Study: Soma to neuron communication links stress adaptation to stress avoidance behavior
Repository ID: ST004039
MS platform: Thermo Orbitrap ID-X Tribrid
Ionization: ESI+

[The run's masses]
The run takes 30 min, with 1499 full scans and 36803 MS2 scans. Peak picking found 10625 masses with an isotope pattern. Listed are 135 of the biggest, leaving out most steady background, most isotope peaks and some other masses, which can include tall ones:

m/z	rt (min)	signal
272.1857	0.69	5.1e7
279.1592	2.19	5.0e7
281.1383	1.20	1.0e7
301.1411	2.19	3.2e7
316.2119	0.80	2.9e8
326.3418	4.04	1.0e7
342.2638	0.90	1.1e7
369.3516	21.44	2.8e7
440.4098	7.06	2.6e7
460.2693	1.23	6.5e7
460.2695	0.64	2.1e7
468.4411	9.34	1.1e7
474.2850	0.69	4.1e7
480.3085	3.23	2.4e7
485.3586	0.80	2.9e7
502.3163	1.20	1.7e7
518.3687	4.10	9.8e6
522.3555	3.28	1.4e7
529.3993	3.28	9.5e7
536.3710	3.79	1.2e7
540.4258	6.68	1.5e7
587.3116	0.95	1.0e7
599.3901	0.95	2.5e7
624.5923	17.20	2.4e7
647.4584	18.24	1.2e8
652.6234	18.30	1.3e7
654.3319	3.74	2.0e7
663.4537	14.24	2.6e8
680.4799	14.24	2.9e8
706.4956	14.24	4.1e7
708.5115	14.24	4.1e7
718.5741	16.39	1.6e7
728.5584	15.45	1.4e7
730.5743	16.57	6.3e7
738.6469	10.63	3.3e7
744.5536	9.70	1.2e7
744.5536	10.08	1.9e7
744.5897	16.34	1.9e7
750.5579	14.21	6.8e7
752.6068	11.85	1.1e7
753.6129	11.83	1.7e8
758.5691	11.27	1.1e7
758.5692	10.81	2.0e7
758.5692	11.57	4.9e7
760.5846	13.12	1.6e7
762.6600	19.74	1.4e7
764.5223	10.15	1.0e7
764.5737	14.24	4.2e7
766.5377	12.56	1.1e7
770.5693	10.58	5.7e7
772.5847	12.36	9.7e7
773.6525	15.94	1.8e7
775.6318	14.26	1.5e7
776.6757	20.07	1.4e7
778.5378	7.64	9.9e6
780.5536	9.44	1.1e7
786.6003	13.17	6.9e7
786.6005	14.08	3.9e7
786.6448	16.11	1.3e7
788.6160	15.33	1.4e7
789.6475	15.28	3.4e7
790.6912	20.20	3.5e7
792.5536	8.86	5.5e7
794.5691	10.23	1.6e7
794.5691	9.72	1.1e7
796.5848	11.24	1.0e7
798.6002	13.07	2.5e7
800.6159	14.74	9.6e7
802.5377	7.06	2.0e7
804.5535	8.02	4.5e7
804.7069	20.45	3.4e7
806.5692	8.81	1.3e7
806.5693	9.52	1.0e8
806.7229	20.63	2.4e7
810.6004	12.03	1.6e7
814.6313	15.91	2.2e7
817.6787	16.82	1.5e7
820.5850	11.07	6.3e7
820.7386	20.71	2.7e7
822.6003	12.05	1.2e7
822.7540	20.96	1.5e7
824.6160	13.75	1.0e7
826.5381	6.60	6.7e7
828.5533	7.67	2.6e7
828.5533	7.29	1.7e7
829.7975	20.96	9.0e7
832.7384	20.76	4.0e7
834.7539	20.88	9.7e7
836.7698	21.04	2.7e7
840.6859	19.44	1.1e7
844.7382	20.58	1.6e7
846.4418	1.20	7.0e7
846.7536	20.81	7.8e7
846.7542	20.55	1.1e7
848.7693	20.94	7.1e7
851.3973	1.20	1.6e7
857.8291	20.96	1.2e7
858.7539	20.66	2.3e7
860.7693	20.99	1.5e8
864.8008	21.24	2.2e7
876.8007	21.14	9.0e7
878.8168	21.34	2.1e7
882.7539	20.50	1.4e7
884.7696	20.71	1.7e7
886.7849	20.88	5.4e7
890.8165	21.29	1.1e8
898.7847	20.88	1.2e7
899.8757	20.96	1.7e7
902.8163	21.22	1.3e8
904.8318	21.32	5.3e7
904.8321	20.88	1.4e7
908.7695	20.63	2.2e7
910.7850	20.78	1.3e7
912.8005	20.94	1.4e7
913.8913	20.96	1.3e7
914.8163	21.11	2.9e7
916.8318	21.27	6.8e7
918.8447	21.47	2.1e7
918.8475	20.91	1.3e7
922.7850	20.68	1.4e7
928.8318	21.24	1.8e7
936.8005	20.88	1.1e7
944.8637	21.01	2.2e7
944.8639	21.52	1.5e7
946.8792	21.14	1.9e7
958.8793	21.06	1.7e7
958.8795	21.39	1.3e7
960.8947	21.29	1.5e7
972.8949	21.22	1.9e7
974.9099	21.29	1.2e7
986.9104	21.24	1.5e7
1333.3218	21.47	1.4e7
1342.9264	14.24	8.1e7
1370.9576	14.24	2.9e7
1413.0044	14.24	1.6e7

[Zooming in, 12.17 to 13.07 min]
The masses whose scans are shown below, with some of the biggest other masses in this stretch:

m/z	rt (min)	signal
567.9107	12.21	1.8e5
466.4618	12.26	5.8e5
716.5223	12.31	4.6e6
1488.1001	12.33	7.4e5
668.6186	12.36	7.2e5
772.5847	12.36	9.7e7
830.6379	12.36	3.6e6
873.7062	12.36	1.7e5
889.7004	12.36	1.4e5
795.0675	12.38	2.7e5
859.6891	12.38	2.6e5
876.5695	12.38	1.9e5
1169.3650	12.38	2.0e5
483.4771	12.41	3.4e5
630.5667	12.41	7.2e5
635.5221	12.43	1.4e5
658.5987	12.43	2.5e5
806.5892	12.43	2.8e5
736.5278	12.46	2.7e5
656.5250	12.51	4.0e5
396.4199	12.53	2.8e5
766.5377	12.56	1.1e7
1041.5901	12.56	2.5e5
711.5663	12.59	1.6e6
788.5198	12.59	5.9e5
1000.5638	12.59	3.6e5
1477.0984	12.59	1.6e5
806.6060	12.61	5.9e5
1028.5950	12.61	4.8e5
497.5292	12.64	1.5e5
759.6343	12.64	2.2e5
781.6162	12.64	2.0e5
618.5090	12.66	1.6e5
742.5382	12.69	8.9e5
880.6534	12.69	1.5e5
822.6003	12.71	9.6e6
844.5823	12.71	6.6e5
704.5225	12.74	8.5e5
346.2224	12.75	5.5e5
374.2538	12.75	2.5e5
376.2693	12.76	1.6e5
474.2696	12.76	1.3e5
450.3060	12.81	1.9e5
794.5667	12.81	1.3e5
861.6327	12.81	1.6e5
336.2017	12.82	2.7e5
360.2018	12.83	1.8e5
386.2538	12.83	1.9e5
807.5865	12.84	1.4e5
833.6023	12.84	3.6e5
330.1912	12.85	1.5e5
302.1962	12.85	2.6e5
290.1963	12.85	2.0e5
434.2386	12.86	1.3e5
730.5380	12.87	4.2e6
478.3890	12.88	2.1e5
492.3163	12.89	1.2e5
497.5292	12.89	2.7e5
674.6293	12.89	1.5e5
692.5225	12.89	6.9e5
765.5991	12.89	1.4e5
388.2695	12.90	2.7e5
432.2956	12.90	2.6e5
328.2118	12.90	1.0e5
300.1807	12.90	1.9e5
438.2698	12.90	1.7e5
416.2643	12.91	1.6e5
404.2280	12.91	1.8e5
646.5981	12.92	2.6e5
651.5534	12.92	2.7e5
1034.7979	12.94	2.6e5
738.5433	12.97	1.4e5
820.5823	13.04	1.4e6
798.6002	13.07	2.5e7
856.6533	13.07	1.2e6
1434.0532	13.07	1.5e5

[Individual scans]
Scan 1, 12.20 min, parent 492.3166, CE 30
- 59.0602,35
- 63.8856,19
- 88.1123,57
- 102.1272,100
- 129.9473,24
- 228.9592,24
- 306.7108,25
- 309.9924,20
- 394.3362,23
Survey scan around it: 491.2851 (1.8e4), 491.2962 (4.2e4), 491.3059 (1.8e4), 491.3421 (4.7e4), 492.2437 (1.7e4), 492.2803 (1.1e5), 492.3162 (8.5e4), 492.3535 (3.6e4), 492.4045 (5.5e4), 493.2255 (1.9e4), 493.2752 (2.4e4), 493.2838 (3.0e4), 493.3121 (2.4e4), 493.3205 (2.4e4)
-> Fragments with one fitting formula: 102.1272 C6H16N+, 88.1123 C5H14N+, 59.0602 C2H7N2+. No formula scored well. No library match. The spectrum may be mixed.

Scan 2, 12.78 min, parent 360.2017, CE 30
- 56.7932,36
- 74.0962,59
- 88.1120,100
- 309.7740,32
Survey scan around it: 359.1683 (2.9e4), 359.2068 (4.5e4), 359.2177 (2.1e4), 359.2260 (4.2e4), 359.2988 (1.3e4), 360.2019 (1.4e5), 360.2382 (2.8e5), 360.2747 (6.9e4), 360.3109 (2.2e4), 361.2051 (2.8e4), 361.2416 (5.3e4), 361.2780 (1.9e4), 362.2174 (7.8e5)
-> Best ion formula, uncertain: C17H30NO7+. Another ion of the same compound would help confirm this. (p = 0.82) The spectrum may be mixed.
Annotated peaks: m/z 74.0962 C4H12N+; m/z 88.1120 C5H14N+

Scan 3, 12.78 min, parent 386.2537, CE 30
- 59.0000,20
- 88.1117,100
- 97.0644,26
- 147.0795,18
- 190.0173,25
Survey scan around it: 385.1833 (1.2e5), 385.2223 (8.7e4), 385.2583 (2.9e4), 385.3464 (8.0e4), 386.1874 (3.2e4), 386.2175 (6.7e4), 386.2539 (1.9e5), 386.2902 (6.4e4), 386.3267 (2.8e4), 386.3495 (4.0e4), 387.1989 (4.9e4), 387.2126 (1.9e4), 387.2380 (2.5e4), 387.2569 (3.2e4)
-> Best ion formula, uncertain: C20H36NO6+. A better scan would help confirm this. (p = 0.71) The spectrum may be mixed.
Annotated peaks: m/z 88.1117 C5H14N+; m/z 97.0644 C6H9O+; m/z 147.0795 C10H11O+

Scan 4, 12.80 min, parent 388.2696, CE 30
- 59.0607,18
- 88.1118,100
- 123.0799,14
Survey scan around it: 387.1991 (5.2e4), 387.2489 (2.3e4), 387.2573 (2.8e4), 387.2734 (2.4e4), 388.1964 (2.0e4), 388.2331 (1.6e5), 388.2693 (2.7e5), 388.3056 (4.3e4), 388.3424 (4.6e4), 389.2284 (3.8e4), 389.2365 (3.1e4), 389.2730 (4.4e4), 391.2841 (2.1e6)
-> Best ion formula, uncertain: C20H38NO6+. Another ion of the same compound would help confirm this. (p = 0.56) The spectrum may be mixed.
Annotated peaks: m/z 88.1118 C5H14N+; m/z 123.0799 C8H11O+

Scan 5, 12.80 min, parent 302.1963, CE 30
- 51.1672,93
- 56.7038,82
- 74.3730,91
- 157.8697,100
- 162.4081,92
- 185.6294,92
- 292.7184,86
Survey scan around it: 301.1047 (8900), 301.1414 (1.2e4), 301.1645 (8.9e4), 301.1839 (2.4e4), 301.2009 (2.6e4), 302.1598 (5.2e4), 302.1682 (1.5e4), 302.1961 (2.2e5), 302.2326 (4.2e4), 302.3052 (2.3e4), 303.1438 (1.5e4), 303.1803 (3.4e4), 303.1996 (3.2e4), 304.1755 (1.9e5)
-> Best ion formula, uncertain: C15H28NO5+. A better scan would help confirm this. Some main peaks are unassigned, so the spectrum may be mixed.

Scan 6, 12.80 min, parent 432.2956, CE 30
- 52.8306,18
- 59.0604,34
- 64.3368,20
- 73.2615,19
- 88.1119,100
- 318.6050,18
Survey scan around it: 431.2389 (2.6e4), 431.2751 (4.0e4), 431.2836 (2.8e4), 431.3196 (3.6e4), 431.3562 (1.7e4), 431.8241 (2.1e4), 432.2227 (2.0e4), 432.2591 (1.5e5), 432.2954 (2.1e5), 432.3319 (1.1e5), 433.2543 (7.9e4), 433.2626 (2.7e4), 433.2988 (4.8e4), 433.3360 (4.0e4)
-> Best ion formula, uncertain: C22H42NO7+. A better scan would help confirm this. Some main peaks are unassigned, so the spectrum may be mixed. The spectrum may be mixed.

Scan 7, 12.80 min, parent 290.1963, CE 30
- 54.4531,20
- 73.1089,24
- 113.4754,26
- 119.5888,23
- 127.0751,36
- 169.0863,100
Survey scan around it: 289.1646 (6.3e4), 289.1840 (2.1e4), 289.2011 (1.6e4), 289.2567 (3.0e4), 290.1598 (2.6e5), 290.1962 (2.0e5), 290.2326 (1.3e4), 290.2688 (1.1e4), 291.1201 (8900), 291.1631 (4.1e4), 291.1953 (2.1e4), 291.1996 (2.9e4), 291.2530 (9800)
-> Best ion formula, uncertain: C14H28NO5+. A better scan would help confirm this. Some main peaks are unassigned, so the spectrum may be mixed. The spectrum may be mixed.

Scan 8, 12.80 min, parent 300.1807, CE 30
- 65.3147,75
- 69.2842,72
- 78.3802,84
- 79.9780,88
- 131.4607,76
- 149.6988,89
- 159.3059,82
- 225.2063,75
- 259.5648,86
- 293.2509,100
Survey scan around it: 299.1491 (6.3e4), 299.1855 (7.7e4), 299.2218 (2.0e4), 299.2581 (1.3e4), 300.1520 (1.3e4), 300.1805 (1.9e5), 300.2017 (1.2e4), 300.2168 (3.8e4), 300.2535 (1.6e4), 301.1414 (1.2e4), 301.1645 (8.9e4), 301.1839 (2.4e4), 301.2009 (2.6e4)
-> Best ion formula, uncertain: C15H26NO5+. Another ion of the same compound would help confirm this. Some main peaks are unassigned, so the spectrum may be mixed.

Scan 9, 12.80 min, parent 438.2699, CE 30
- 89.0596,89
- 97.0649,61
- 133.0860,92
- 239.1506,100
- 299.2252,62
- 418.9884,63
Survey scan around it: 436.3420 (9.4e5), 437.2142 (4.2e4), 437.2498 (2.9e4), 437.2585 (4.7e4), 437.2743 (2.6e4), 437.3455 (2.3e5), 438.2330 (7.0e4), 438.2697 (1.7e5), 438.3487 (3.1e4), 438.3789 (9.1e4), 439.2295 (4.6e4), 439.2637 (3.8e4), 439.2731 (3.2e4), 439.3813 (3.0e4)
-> Best ion formula, uncertain: C20H40NO9+. This spectrum alone may not be enough to confirm it. (p = 0.78) The spectrum may be mixed.
Annotated peaks: m/z 89.0596 C4H9O2+; m/z 97.0649 C6H9O+; m/z 133.0860 C6H13O3+; m/z 239.1506 C13H21NO3+•

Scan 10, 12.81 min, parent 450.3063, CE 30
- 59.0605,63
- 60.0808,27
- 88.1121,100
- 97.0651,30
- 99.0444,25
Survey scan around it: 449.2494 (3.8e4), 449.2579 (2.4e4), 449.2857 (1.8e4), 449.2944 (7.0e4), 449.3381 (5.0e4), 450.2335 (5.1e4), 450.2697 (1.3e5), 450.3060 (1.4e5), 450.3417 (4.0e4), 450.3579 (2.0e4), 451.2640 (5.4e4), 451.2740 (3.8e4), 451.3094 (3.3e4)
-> Best ion formula, uncertain: C22H44NO8+. Another ion of the same compound would help confirm this. (p = 0.56) The spectrum may be mixed.
Annotated peaks: m/z 60.0808 C3H10N+; m/z 88.1121 C5H14N+; m/z 97.0651 C6H9O+; m/z 99.0444 C5H7O2+

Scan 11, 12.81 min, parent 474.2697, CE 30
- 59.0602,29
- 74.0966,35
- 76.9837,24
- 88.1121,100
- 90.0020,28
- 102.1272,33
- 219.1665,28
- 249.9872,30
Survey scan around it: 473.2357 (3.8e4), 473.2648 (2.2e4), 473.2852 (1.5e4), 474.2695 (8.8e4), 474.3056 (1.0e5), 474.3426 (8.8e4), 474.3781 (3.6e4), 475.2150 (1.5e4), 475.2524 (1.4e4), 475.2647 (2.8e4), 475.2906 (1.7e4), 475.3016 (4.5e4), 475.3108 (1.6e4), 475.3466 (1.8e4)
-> Fragments with one fitting formula: 102.1272 C6H16N+, 88.1121 C5H14N+, 74.0966 C4H12N+, 59.0602 C2H7N2+. No formula scored well. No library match. The spectrum may be mixed.

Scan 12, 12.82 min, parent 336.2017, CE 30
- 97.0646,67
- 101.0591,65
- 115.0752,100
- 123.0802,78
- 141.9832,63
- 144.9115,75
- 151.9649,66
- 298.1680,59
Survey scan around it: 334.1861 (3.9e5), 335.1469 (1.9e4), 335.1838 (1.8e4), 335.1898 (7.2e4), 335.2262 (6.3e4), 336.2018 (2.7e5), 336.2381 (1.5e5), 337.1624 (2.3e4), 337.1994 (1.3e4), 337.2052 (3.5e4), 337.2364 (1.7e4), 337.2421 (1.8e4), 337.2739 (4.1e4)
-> Best ion formula, uncertain: C15H30NO7+. Another ion of the same compound would help confirm this. (p = 0.78).
Annotated peaks: m/z 97.0646 C6H9O+; m/z 101.0591 C5H9O2+; m/z 115.0752 C6H11O2+; m/z 123.0802 C8H11O+

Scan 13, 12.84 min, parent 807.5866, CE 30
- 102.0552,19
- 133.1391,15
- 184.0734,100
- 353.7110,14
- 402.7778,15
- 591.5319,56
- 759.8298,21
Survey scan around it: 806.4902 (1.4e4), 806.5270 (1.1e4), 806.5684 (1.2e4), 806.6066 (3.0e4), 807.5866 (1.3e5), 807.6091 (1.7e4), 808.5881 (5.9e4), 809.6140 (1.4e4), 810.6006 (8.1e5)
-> Best ion formula, uncertain: C42H84N2O10P+. A better scan would help confirm this.

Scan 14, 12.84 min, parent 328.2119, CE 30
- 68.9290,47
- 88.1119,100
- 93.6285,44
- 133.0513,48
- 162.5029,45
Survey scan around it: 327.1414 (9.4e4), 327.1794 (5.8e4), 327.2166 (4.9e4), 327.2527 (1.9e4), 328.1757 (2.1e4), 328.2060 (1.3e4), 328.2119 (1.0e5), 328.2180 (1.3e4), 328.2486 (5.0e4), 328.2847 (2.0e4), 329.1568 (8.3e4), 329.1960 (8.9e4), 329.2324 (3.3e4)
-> Best ion formula, uncertain: C17H30NO5+. Another ion of the same compound would help confirm this. (p = 0.88) The spectrum may be mixed.
Annotated peaks: m/z 88.1119 C5H14N+; m/z 133.0513 C8H7NO+•

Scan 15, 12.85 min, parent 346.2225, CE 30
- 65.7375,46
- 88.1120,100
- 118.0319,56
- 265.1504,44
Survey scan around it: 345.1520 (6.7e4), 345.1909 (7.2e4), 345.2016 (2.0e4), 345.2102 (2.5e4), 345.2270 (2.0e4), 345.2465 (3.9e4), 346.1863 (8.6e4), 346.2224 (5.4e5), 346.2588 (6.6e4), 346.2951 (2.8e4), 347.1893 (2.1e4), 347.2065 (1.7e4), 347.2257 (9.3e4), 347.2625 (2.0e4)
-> Best ion formula, uncertain: C17H32NO6+. A better scan would help confirm this.

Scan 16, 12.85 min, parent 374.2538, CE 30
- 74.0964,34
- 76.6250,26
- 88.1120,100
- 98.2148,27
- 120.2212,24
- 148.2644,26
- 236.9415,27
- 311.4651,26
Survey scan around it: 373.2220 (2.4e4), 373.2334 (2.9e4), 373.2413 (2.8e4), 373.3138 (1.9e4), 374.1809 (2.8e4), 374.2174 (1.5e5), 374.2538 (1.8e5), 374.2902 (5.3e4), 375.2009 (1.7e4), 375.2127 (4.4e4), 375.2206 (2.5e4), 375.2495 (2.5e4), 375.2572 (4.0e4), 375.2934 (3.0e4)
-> Best ion formula, uncertain: C19H36NO6+. A better scan would help confirm this. Some main peaks are unassigned, so the spectrum may be mixed. The spectrum may be mixed.

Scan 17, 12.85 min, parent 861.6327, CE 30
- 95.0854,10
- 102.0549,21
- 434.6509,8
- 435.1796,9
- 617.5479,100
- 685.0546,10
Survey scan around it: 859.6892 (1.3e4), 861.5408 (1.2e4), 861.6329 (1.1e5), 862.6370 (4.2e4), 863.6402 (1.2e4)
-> Fragments with one fitting formula: 102.0549 C4H8NO2+, 95.0854 C7H11+. No formula scored well. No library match.

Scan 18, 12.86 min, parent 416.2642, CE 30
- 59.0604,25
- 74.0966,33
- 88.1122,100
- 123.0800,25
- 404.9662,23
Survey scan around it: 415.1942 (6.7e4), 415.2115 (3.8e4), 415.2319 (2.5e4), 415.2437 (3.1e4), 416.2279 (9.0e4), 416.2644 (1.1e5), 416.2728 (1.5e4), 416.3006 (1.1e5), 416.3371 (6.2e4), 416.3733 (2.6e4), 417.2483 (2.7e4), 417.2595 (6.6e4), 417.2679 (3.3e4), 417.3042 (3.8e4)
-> Fragments with one fitting formula: 123.0800 C8H11O+, 88.1122 C5H14N+, 74.0966 C4H12N+, 59.0604 C2H7N2+. No formula scored well. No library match. The spectrum may be mixed.

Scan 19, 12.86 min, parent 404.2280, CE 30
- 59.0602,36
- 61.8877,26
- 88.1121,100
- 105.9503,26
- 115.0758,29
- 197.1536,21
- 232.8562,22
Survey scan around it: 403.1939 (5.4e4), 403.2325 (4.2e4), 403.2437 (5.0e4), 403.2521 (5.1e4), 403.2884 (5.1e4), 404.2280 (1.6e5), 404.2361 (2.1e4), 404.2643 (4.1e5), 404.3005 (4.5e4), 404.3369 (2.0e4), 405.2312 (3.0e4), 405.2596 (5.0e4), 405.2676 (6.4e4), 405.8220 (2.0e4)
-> Fragments with one fitting formula: 88.1121 C5H14N+, 59.0602 C2H7N2+. No formula scored well. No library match. The spectrum may be mixed.

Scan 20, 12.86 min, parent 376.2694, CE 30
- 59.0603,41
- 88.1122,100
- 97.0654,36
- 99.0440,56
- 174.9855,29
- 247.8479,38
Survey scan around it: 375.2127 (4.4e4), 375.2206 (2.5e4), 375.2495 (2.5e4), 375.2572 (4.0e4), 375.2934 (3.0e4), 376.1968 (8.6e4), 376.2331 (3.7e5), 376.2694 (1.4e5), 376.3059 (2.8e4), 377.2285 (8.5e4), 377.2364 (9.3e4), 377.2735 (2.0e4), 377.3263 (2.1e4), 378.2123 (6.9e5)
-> Best ion formula, uncertain: C19H38NO6+. A better scan would help confirm this. (p = 0.72) The spectrum may be mixed.
Annotated peaks: m/z 88.1122 C5H14N+; m/z 97.0654 C6H9O+; m/z 99.0440 C5H7O2+

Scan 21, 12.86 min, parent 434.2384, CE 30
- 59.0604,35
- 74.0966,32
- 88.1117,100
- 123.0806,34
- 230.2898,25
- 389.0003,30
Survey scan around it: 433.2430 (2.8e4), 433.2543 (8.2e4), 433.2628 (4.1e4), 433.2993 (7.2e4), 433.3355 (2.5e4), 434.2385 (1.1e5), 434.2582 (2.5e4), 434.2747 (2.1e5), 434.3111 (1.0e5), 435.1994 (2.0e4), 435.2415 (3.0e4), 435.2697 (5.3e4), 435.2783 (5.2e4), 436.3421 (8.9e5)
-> Fragments with one fitting formula: 123.0806 C8H11O+, 88.1117 C5H14N+, 74.0966 C4H12N+, 59.0604 C2H7N2+. No formula scored well. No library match. The spectrum may be mixed.

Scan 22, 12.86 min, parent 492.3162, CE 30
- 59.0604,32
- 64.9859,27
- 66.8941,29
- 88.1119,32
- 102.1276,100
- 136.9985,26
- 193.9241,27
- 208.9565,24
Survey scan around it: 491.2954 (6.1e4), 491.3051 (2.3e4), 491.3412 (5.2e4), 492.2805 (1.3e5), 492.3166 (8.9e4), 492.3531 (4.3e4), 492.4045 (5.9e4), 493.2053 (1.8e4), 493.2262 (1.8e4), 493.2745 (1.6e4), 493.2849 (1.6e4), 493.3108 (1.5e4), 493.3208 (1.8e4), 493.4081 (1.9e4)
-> Fragments with one fitting formula: 102.1276 C6H16N+, 88.1119 C5H14N+, 59.0604 C2H7N2+. No formula scored well. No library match. The spectrum may be mixed.

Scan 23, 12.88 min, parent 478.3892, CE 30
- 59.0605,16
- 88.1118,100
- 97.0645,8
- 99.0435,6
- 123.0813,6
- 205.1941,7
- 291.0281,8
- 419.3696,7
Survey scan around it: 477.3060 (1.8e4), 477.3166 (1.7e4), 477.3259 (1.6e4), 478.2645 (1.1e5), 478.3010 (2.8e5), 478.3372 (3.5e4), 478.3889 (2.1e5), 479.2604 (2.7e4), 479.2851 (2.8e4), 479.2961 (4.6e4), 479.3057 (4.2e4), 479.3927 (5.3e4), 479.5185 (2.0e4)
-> Best ion formula, uncertain: C29H52NO4+. (p = 0.76) The spectrum may be mixed.
Annotated peaks: m/z 88.1118 C5H14N+; m/z 97.0645 C6H9O+; m/z 99.0435 C5H7O2+; m/z 205.1941 C15H25+

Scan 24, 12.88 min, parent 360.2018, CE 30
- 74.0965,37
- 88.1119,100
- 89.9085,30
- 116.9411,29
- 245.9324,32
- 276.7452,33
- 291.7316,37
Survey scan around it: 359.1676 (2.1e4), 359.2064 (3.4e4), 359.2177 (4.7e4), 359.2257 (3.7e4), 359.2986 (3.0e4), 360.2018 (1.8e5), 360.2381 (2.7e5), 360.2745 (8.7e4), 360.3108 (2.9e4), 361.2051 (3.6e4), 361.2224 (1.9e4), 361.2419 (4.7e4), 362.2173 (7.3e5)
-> Best ion formula, uncertain: C17H30NO7+. Another ion of the same compound would help confirm this. Some main peaks are unassigned, so the spectrum may be mixed. The spectrum may be mixed.

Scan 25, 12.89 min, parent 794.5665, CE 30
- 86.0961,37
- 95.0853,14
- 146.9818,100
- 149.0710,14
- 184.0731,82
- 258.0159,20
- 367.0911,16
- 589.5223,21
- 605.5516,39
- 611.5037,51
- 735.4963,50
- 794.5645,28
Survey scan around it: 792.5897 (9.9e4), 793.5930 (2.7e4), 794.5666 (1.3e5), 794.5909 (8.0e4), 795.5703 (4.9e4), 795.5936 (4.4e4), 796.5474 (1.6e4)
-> Best ion formula, uncertain: C43H82NNaO8P+. (p = 0.67).
Annotated peaks: m/z 86.0961 C5H12N+; m/z 95.0853 C7H11+; m/z 146.9818 C2H5NaO4P+; m/z 589.5223 C41H67NO+•; m/z 605.5516 C42H71NO+•; m/z 611.5037 C40H67O4+; m/z 794.5645 precursor

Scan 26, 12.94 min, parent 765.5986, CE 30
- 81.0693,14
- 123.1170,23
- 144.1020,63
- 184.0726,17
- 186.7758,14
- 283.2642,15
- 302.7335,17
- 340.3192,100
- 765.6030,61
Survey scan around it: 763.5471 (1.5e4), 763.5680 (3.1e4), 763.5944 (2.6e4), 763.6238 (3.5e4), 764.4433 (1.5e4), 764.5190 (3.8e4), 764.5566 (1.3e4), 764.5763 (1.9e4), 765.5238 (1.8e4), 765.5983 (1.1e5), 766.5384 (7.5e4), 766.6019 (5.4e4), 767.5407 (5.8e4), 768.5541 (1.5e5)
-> Fragments with one fitting formula: 144.1020 C7H14NO2+, 123.1170 C9H15+, 81.0693 C6H9+. No formula scored well. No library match.

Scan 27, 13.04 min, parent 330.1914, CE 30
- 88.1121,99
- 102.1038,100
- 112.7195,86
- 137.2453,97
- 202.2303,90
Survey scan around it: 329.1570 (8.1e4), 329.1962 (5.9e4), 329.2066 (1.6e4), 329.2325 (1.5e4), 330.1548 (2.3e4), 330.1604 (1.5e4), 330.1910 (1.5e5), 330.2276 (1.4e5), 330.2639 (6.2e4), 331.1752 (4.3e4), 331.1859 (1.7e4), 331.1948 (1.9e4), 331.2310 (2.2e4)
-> Best ion formula, uncertain: C16H28NO6+. A better scan would help confirm this. Some main peaks are unassigned, so the spectrum may be mixed. The spectrum may be mixed.

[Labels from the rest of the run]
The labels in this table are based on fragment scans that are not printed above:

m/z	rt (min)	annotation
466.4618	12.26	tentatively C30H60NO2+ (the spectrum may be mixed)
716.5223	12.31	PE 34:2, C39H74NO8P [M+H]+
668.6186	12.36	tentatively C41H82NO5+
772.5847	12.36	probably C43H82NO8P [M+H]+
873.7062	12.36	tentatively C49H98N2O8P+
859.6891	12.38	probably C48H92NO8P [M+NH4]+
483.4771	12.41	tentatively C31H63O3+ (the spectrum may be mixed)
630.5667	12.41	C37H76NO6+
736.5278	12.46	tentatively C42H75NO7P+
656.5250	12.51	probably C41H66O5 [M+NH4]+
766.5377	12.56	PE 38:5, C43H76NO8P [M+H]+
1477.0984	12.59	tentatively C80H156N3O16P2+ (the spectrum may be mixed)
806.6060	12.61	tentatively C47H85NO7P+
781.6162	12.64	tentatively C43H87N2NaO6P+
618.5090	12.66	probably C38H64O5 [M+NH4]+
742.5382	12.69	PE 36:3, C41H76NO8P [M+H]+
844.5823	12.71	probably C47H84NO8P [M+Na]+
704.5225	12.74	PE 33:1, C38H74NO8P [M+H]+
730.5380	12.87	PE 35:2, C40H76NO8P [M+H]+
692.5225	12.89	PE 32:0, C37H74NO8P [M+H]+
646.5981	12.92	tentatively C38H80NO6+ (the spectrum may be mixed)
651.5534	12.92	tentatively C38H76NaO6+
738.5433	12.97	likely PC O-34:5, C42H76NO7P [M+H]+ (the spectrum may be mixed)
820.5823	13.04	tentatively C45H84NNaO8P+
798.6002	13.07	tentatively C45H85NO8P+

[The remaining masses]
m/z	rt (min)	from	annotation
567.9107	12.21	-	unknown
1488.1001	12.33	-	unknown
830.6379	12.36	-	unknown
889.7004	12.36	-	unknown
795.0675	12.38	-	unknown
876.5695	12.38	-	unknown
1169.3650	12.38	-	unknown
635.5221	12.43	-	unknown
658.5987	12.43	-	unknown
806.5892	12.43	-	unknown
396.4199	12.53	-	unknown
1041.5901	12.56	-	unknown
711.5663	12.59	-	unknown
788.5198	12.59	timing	probably [M+Na]+ of the molecule that gives 766.5377 (PE 38:5)
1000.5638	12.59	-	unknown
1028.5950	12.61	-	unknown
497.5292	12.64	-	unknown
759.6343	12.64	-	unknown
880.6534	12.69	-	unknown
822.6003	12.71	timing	probably [M+H]+ of the molecule that gives 844.5823 (C47H84NO8P)
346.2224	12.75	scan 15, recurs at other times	tentatively C17H32NO6+ (perhaps background, or a peak's tail)
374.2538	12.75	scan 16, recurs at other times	tentatively C19H36NO6+ (the spectrum may be mixed) (perhaps background, or a peak's tail)
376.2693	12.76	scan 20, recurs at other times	tentatively C19H38NO6+ (the spectrum may be mixed) (perhaps background, or a peak's tail)
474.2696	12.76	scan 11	unknown
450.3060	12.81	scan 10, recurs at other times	tentatively C22H44NO8+ (the spectrum may be mixed) (perhaps background, or a peak's tail)
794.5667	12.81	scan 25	tentatively C43H82NNaO8P+
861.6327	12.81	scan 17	unknown
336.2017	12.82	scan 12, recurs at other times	tentatively C15H30NO7+ (perhaps background, or a peak's tail)
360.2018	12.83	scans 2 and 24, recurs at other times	tentatively C17H30NO7+ (the spectrum may be mixed) (perhaps background, or a peak's tail)
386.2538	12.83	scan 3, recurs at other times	tentatively C20H36NO6+ (the spectrum may be mixed) (perhaps background, or a peak's tail)
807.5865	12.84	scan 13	tentatively C42H84N2O10P+
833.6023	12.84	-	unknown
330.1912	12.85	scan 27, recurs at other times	tentatively C16H28NO6+ (the spectrum may be mixed) (perhaps background, or a peak's tail)
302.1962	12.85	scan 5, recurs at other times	tentatively C15H28NO5+ (the spectrum may be mixed) (perhaps background, or a peak's tail)
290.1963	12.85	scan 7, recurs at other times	tentatively C14H28NO5+ (the spectrum may be mixed) (perhaps background, or a peak's tail)
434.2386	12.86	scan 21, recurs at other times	unknown (perhaps background, or a peak's tail)
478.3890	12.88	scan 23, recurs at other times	tentatively C29H52NO4+ (the spectrum may be mixed) (perhaps background, or a peak's tail)
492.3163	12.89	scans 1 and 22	unknown
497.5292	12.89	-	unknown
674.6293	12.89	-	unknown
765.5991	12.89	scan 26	unknown
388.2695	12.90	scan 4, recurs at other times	tentatively C20H38NO6+ (the spectrum may be mixed) (perhaps background, or a peak's tail)
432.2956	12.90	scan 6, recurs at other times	tentatively C22H42NO7+ (the spectrum may be mixed) (perhaps background, or a peak's tail)
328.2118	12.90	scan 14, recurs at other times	tentatively C17H30NO5+ (the spectrum may be mixed) (perhaps background, or a peak's tail)
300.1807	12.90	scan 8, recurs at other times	tentatively C15H26NO5+ (the spectrum may be mixed) (perhaps background, or a peak's tail)
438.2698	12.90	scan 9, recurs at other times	tentatively C20H40NO9+ (the spectrum may be mixed) (perhaps background, or a peak's tail)
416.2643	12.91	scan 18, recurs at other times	unknown (perhaps background, or a peak's tail)
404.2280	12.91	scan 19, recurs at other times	unknown (perhaps background, or a peak's tail)
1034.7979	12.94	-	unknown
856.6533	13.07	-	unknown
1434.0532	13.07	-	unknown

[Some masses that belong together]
- At 12.56 min, 2 masses probably come from one molecule, PE 38:5 (C43H76NO8P): 766.5377 [M+H]+ and 788.5198 [M+Na]+.
- At 12.71 min, 2 masses probably come from one molecule, C47H84NO8P: 844.5823 [M+Na]+ and 822.6003 [M+H]+.